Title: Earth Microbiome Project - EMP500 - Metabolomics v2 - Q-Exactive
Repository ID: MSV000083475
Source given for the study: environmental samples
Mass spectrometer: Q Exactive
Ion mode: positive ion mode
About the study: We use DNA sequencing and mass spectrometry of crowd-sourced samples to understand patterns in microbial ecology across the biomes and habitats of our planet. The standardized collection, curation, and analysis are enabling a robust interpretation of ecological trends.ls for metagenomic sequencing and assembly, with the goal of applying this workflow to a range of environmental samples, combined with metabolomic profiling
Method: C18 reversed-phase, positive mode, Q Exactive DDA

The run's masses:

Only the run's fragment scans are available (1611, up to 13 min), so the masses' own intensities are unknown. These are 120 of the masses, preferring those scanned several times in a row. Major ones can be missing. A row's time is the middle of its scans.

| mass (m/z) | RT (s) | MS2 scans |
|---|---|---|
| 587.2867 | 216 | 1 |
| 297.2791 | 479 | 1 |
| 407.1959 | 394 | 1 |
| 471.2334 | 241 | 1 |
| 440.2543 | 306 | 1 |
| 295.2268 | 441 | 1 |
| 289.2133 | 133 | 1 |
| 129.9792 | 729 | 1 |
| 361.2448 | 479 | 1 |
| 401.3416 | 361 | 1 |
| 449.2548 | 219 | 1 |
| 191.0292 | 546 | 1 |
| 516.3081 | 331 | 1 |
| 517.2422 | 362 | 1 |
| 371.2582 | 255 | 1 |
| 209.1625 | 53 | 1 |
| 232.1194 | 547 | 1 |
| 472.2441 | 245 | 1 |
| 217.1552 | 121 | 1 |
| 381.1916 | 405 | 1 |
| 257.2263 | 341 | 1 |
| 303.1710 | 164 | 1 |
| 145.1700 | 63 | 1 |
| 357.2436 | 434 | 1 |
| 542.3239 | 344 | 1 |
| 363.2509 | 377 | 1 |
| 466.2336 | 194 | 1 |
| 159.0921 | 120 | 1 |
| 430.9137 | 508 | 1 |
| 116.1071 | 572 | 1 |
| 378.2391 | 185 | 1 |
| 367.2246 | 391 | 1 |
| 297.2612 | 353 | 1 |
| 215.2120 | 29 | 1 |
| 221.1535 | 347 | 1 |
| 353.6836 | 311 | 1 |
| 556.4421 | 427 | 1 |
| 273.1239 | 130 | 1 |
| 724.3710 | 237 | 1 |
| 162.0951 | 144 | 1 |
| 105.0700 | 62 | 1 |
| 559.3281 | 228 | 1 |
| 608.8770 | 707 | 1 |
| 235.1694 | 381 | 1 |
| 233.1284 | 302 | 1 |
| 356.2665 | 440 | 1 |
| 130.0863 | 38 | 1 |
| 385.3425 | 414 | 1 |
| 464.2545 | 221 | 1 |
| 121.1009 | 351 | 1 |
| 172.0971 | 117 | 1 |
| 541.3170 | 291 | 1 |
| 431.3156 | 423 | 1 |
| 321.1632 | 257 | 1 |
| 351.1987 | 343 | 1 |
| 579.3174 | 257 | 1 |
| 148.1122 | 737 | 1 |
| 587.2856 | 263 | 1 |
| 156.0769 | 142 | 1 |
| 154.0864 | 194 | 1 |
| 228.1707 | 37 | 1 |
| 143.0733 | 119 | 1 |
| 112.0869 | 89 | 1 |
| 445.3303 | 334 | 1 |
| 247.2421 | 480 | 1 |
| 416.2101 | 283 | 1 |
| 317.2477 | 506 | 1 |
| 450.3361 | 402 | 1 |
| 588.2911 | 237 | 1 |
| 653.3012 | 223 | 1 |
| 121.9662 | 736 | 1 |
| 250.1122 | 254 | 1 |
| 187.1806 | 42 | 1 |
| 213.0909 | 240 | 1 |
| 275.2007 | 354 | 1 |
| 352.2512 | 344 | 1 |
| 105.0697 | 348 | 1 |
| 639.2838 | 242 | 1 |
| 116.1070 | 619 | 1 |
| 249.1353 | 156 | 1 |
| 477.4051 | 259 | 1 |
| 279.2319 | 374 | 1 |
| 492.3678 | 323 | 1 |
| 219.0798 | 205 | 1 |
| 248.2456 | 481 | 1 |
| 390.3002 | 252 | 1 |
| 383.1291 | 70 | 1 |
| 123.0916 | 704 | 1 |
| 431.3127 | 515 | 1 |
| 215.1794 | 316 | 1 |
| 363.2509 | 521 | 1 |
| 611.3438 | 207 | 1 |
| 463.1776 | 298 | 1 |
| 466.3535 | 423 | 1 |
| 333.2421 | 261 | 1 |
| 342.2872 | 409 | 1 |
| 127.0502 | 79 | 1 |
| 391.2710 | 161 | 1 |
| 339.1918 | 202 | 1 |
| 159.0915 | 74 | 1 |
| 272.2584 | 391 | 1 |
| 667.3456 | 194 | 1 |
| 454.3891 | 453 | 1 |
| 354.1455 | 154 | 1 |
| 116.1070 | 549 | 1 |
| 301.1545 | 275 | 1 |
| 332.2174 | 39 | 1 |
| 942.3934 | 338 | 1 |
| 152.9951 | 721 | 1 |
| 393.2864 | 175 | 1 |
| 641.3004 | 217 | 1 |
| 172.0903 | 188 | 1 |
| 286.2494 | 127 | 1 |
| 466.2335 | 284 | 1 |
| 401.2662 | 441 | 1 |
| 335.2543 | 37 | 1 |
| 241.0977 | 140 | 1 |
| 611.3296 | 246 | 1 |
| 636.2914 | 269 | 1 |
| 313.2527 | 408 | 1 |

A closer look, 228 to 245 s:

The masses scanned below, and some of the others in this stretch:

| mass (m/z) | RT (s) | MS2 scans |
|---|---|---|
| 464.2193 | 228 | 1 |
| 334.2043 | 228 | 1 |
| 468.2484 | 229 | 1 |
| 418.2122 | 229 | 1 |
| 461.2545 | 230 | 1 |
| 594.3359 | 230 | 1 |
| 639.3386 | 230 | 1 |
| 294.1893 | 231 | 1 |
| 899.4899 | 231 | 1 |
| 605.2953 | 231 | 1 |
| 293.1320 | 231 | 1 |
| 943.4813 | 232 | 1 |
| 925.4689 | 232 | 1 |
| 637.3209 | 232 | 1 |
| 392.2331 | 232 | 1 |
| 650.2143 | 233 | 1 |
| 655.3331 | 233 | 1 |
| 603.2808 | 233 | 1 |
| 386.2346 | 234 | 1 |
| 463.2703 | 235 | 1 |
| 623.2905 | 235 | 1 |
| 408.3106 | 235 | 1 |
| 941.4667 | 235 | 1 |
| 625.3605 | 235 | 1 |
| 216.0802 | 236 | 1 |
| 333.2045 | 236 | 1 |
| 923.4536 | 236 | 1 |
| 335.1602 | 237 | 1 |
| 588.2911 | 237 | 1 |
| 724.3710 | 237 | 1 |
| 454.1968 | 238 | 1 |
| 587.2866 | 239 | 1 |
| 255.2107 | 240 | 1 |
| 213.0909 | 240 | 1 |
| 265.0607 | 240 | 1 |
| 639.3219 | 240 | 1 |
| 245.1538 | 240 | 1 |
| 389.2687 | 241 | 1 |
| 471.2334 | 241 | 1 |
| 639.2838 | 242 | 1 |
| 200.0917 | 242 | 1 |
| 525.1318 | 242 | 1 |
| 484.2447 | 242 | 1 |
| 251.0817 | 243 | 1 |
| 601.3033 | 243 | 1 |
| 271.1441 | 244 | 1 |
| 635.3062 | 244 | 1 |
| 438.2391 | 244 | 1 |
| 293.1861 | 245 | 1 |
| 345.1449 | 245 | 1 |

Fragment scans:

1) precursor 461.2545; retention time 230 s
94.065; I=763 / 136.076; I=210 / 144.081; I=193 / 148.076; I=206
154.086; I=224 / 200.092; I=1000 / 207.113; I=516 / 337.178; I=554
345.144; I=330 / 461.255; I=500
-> Ion formula probably C26H37O7+. This scan alone may not settle the call. Some main peaks are unassigned, so the spectrum may be mixed.

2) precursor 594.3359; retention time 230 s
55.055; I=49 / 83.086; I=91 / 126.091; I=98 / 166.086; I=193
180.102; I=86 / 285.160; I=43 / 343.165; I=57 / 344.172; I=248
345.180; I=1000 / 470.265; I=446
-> Small ions: 166.086 C9H12NO2+, 126.091 C7H12NO+, 83.086 C6H11+.

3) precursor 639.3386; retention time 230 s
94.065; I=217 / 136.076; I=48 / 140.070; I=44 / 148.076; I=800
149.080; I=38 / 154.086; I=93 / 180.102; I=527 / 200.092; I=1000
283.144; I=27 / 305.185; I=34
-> Ion formula probably C34H47N4O8+. This scan alone may not settle the call.
Assigned peaks: 200.092 = C9H14NO4+ | 180.102 = C10H14NO2+ | 154.086 = C8H12NO2+ | 148.076 = C9H10NO+ | 140.070 = C7H10NO2+ | 136.076 = C8H10NO+ | 94.065 = C6H8N+

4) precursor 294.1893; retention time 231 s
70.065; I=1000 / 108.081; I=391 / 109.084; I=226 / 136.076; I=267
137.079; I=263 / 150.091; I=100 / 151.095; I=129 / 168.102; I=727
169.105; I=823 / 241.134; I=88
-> Small ions: 150.091 C9H12NO+, 136.076 C8H10NO+, 108.081 C7H10N+, 70.065 C4H8N+.

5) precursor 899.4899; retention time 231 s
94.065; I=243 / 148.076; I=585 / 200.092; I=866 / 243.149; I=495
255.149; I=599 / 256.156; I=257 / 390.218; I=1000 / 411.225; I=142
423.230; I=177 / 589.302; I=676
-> Small ions: 94.065 C6H8N+.

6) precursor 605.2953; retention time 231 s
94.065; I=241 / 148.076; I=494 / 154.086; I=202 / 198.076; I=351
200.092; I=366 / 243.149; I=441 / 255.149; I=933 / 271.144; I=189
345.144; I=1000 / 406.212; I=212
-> C33H41N4O7+; most likely C33H40N4O7 as [M+H]+. No structure assigned. Class: Tetrapyrroles and derivatives.
Assigned peaks: 406.212 = C24H28N3O3+ (C9H13NO4 lost) | 345.144 = C18H21N2O5+ | 271.144 = C16H19N2O2+ | 255.149 = C16H19N2O+ | 243.149 = C15H19N2O+ | 200.092 = C9H14NO4+ | 198.076 = C9H12NO4+ | 154.086 = C8H12NO2+ | 148.076 = C9H10NO+ | 94.065 = C6H8N+

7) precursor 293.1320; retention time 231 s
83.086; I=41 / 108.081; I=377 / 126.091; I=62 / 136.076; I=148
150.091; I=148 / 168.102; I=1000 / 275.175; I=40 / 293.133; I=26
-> Ion formula probably C15H21N2O2S+.
Assigned peaks: 293.133 = precursor | 168.102 = C9H14NO2+ (C6H7NS lost) | 150.091 = C9H12NO+ (C6H9NOS lost) | 136.076 = C8H10NO+ (C7H11NOS lost) | 126.091 = C7H12NO+ (C8H9NOS lost) | 108.081 = C7H10N+ (C8H11NO2S lost) | 83.086 = C6H11+

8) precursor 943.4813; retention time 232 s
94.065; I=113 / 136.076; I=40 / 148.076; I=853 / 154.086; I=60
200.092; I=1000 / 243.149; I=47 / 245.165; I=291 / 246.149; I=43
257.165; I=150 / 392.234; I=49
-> Small ions: 154.086 C8H12NO2+, 94.065 C6H8N+.

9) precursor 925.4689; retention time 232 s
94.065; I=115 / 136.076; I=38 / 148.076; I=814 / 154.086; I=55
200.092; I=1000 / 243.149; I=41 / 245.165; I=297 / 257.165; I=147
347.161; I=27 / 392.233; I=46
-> Small ions: 154.086 C8H12NO2+, 94.065 C6H8N+.

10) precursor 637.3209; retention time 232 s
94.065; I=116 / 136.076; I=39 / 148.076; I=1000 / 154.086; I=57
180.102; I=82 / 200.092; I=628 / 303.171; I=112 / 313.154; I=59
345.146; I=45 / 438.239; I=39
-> Small ions: 154.086 C8H12NO2+, 94.065 C6H8N+.

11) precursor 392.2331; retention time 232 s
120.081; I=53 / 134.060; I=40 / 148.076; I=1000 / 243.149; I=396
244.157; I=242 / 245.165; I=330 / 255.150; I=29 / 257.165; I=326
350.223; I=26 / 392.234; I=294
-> Ranked ion formulas (unconfirmed): C24H30N3O2+, score 0.74. The first would be C24H29N3O2 as [M+H]+. Under C24H30N3O2+: fragments: 257.165 C16H21N2O+, 245.165 C15H21N2O+, 243.149 C15H19N2O+, 148.076 C9H10NO+, 120.081 C8H10N+.

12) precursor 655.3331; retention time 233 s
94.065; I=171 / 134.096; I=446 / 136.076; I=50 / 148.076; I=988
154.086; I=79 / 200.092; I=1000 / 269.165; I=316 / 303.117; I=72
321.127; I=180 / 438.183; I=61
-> Small ions: 154.086 C8H12NO2+, 134.096 C9H12N+, 94.065 C6H8N+.

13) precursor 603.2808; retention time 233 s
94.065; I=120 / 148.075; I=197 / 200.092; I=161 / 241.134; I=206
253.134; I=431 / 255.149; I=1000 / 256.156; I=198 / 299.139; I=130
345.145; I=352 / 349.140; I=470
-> Small ions: 94.065 C6H8N+.

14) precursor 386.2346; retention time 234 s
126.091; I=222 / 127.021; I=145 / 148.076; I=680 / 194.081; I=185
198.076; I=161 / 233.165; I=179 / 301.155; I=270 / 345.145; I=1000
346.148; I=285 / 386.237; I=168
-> Small ions: 126.091 C7H12NO+.

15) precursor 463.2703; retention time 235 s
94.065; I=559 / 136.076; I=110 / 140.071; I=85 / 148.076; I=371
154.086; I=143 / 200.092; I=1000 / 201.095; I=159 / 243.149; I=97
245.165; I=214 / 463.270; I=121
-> Small ions: 154.086 C8H12NO2+, 140.071 C7H10NO2+, 136.076 C8H10NO+, 94.065 C6H8N+.

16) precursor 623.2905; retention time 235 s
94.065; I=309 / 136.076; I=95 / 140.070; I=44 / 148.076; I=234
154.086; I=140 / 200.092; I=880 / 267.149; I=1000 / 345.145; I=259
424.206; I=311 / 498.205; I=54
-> Small ions: 154.086 C8H12NO2+, 136.076 C8H10NO+, 94.065 C6H8N+.

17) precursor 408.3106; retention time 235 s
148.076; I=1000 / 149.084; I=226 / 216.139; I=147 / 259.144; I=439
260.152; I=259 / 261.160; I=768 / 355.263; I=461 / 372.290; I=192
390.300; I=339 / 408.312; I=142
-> Ion formula probably C24H42NO4+.
Assigned peaks: 408.312 = precursor | 390.300 = C24H40NO3+ (H2O lost) | 372.290 = C24H38NO2+ (2 H2O lost) | 355.263 = C24H35O2+ (2 H2O + NH3 lost) | 216.139 = C14H18NO+ | 149.084 = C9H11NO+• | 148.076 = C9H10NO+

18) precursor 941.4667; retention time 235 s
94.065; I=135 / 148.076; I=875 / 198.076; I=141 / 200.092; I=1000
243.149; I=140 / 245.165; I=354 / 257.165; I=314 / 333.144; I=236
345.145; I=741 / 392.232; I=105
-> Small ions: 94.065 C6H8N+.

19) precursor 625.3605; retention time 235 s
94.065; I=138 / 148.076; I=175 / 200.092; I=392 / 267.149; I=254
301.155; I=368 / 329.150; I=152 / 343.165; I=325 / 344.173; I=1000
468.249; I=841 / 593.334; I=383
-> C34H49N4O7+; most likely C34H48N4O7 as [M+H]+. No structure assigned. This scan alone may not settle the call.
Assigned peaks: 593.334 = C33H45N4O6+ (CH4O lost) | 468.249 = C26H34N3O5+ (C8H15NO2 lost) | 344.173 = C19H24N2O4+• | 343.165 = C19H23N2O4+ | 329.150 = C18H21N2O4+ | 301.155 = C17H21N2O3+ | 267.149 = C17H19N2O+ | 200.092 = C9H14NO4+ | 148.076 = C9H10NO+ | 94.065 = C6H8N+

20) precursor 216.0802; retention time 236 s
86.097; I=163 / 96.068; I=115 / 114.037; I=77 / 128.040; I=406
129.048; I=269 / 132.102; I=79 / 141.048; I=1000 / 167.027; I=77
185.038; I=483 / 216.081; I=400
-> [M+H]+ of C8H13N3O2S; best candidate, uncertain: Ovothiol B, CNC(Cc1c(S)ncn1C)C(=O)O.
Ranked candidates for C8H13N3O2S [M+H]+: Ovothiol B, CNC(Cc1c(S)ncn1C)C(=O)O, p=0.55 | something else, p=0.45
Assigned peaks: 216.081 = precursor | 185.038 = C7H9N2O2S+ (CH5N lost) | 167.027 = C7H7N2OS+ | 141.048 = C6H9N2S+ (C2H5NO2 lost) | 129.048 = C5H9N2S+ (C3H5NO2 lost) | 114.037 = C5H8NS+ (C3H6N2O2 lost) | 86.097 = C5H12N+ (C3H2N2O2S lost)

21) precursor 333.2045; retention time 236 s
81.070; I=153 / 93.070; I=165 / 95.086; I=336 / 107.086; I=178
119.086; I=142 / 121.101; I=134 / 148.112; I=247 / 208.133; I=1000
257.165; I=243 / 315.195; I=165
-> Ion formula probably C18H30NaO4+. This scan alone may not settle the call.

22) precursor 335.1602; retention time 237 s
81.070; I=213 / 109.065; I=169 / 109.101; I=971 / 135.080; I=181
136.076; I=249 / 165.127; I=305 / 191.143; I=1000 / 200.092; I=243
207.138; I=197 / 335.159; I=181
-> Composition C17H23N2O5+; not identified further. Another ion of the same compound would help confirm this.
Assigned peaks: 335.159 = precursor | 207.138 = C13H19O2+ (C4H4N2O3 lost) | 200.092 = C9H14NO4+ (C8H9NO lost) | 191.143 = C13H19O+ (C4H4N2O4 lost) | 165.127 = C11H17O+ (C6H6N2O4 lost) | 136.076 = C8H10NO+ (C9H13NO4 lost) | 135.080 = C9H11O+ | 109.101 = C8H13+ | 109.065 = C7H9O+ | 81.070 = C6H9+

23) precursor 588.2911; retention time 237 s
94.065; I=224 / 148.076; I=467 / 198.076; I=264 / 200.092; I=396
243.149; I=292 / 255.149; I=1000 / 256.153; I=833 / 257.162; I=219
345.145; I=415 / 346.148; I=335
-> C33H39N4O6+; most likely C33H38N4O6 as [M+H]+. No structure assigned. The selected precursor is its M+1 isotope peak.

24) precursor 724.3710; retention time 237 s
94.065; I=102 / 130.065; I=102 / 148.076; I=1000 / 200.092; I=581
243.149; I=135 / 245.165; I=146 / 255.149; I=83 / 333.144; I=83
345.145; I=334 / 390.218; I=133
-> Small ions: 130.065 C9H8N+, 94.065 C6H8N+.

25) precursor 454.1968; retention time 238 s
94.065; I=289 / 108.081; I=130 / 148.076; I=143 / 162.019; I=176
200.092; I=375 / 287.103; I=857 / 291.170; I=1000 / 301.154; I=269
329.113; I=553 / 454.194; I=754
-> Ranked ion formulas (unconfirmed): C24H28N3O6+, score 0.48; C20H34NNaO7P+, score 0.19. Small ions: 108.081 C7H10N+, 94.065 C6H8N+.

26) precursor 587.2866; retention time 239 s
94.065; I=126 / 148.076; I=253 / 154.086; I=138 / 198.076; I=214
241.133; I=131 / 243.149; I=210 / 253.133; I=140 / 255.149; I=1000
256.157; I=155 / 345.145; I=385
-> C33H39N4O6+; most likely C33H38N4O6 as [M+H]+. No structure assigned. Class: Tetrapyrroles and derivatives.
Assigned peaks: 345.145 = C18H21N2O5+ | 256.157 = C16H20N2O+• | 255.149 = C16H19N2O+ | 253.133 = C16H17N2O+ | 243.149 = C15H19N2O+ | 241.133 = C15H17N2O+ | 198.076 = C9H12NO4+ | 154.086 = C8H12NO2+ | 148.076 = C9H10NO+ | 94.065 = C6H8N+

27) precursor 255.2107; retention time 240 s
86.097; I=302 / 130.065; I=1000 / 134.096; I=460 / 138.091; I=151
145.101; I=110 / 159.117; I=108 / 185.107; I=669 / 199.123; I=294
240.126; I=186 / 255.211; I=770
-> Small ions: 159.117 C12H15+, 145.101 C11H13+.

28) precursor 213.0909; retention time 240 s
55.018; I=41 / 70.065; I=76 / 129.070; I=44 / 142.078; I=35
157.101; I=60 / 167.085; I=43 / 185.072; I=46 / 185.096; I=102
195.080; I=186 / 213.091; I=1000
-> Neutral losses: H2O to 195.080, CO to 185.096, CH2O2 to 167.085. Small ions: 157.101 C12H13+, 129.070 C10H9+, 70.065 C4H8N+, 55.018 C3H3O+.

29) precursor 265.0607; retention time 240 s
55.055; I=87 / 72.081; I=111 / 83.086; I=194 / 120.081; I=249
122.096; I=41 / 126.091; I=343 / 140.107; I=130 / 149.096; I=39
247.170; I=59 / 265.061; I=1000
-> Ion formula probably C15H9N2O3+. Another ion of the same compound would help confirm this. Some main peaks are unassigned, so the spectrum may be mixed.

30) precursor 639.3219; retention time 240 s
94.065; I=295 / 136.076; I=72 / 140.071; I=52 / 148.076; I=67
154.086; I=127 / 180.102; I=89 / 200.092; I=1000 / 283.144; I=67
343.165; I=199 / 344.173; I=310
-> Ranked ion formulas (unconfirmed): C42H43N2O4+, score 0.14. Small ions: 154.086 C8H12NO2+, 140.071 C7H10NO2+, 136.076 C8H10NO+, 94.065 C6H8N+.

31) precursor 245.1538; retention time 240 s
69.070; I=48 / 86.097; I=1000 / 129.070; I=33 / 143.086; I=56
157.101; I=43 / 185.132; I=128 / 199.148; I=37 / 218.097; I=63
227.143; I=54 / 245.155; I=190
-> Neutral losses: C2H4O2 to 185.132. Small ions: 143.086 C11H11+, 86.097 C5H12N+.

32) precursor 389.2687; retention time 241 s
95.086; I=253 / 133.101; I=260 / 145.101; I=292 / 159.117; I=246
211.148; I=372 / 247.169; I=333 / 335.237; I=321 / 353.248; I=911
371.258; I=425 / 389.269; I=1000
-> C24H37O4+; most likely C24H40O6 as [M+H-2H2O]+. No structure assigned. Class: Steroids and steroid derivatives.
Ranked candidates: 3beta,7alpha,12alpha-Trihydroxychol-5-en-24-oic Acid, CC(CCC(=O)O)C1CCC2C3C(O)C=C4CC(O)CCC4(C)C3CC(O)C12C as [M+H-H2O]+, p=0.11 | CC(CCC(=O)O)C1CCC2C3C(O)C(O)C4CC(O)CCC4(C)C3CC(O)C12C as [M+H-2H2O]+, p=0.05 | CC(CCC(=O)O)C1CCC2C3C(=O)C(O)C4CC(O)CCC4(C)C3CCC12C as [M+H-H2O]+, p=0.04 | something else, p=0.80
Assigned peaks: 389.269 = precursor | 371.258 = C24H35O3+ (H2O lost) | 353.248 = C24H33O2+ (2 H2O lost) | 335.237 = C24H31O+ (3 H2O lost) | 247.169 = C16H23O2+ (C8H14O2 lost) | 211.148 = C16H19+ (C8H18O4 lost) | 159.117 = C12H15+ | 145.101 = C11H13+ | 133.101 = C10H13+ | 95.086 = C7H11+

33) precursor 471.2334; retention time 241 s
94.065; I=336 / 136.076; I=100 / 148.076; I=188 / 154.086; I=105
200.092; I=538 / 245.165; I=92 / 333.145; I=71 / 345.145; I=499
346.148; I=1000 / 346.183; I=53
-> Small ions: 154.086 C8H12NO2+, 136.076 C8H10NO+, 94.065 C6H8N+.

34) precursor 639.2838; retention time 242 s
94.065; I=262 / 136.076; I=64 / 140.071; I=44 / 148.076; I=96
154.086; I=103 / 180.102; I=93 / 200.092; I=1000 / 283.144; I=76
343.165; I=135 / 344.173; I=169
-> Small ions: 154.086 C8H12NO2+, 136.076 C8H10NO+, 94.065 C6H8N+.

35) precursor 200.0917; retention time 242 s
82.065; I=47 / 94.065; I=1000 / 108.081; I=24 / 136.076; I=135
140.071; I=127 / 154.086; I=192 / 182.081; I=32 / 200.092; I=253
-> Composition C9H14NO4+; not identified further. Possibly formed in the source.
Assigned peaks: 200.092 = precursor | 154.086 = C8H12NO2+ (CH2O2 lost) | 140.071 = C7H10NO2+ (C2H4O2 lost) | 136.076 = C8H10NO+ (CH2O2 + H2O lost) | 94.065 = C6H8N+ (C3H6O4 lost) | 82.065 = C5H8N+ (C4H6O4 lost)

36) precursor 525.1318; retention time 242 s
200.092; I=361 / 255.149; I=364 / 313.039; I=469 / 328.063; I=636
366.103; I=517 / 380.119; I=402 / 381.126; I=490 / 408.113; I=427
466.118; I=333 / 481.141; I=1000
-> Neutral losses: CO2 to 481.141.

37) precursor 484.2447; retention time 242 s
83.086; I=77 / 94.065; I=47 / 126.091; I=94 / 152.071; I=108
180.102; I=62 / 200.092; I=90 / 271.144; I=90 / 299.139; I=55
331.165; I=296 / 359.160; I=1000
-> Composition C26H34N3O6+; not identified further.
Assigned peaks: 359.160 = C19H23N2O5+ (C7H11NO lost) | 331.165 = C18H23N2O4+ (C8H11NO2 lost) | 299.139 = C17H19N2O3+ (C9H15NO3 lost) | 271.144 = C16H19N2O2+ | 200.092 = C9H14NO4+ | 180.102 = C10H14NO2+ | 152.071 = C8H10NO2+ | 126.091 = C7H12NO+ | 94.065 = C6H8N+ | 83.086 = C6H11+

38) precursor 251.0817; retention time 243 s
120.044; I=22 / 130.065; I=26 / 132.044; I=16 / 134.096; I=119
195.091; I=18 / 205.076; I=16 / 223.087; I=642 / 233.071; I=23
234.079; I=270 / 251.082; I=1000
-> C15H11N2O2+; most likely C15H10N2O2 as [M+H]+. No structure assigned.
Ranked candidates for C15H10N2O2 [M+H]+: 5-hydroxy-10H-indolo[3,2-b]quinolin-11-one, O=c1c2ccccc2n(O)c2c1[nH]c1ccccc12, p=0.41 | O=c1c2ccccc2[nH]c2c1[nH]c1ccc(O)cc12 (in silico), p=0.04 | something else, p=0.55
Assigned peaks: 251.082 = precursor | 234.079 = C15H10N2O+• | 223.087 = C14H11N2O+ (CO lost) | 130.065 = C9H8N+ (C6H3NO2 lost)

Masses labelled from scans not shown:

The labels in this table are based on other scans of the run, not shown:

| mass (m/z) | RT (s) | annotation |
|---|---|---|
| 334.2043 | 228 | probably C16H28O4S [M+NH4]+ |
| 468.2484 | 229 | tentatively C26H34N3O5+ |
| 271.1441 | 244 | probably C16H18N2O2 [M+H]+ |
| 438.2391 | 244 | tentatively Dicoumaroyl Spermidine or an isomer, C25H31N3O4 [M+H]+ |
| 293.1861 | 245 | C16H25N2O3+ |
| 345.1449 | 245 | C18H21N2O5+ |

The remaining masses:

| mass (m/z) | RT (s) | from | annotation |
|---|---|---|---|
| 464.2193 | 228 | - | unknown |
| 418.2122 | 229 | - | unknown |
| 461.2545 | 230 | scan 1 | tentatively C26H37O7+ (the spectrum may be mixed) |
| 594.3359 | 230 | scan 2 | unknown |
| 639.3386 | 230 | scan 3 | tentatively C34H47N4O8+ |
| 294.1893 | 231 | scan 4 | unknown |
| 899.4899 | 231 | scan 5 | unknown |
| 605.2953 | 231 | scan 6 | probably C33H40N4O7 [M+H]+ |
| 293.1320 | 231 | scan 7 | tentatively C15H21N2O2S+ |
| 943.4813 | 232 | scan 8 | unknown |
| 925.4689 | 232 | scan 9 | unknown |
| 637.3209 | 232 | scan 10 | unknown |
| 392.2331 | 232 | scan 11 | unknown |
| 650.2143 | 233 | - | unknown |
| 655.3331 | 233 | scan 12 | unknown |
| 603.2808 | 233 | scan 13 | unknown |
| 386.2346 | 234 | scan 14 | unknown |
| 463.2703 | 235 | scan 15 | unknown |
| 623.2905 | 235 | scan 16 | unknown |
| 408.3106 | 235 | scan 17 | tentatively C24H42NO4+ |
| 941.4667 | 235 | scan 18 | unknown |
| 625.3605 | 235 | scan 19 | probably C34H48N4O7 [M+H]+ |
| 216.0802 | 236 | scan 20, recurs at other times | tentatively Ovothiol B, C8H13N3O2S [M+H]+ (perhaps background, or a peak's tail) |
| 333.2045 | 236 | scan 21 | tentatively C18H30NaO4+ |
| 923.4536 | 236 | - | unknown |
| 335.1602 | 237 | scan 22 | probably C17H23N2O5+ |
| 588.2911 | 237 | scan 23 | perhaps an isotope peak of C33H39N4O6+ |
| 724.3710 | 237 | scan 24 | unknown |
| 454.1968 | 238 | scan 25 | unknown |
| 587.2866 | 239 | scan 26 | probably C33H38N4O6 [M+H]+ |
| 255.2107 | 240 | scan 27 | unknown |
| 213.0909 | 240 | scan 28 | unknown |
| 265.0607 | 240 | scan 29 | tentatively C15H9N2O3+ (the spectrum may be mixed) |
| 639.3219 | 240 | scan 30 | unknown |
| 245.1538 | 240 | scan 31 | unknown |
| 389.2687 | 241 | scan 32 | probably C24H40O6 [M+H-2H2O]+ |
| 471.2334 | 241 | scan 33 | unknown |
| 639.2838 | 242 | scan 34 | unknown |
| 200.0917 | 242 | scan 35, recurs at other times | C9H14NO4+ (perhaps background, or a peak's tail) |
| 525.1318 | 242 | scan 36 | unknown |
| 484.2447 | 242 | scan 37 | C26H34N3O6+ |
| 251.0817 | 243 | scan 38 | probably C15H10N2O2 [M+H]+ |
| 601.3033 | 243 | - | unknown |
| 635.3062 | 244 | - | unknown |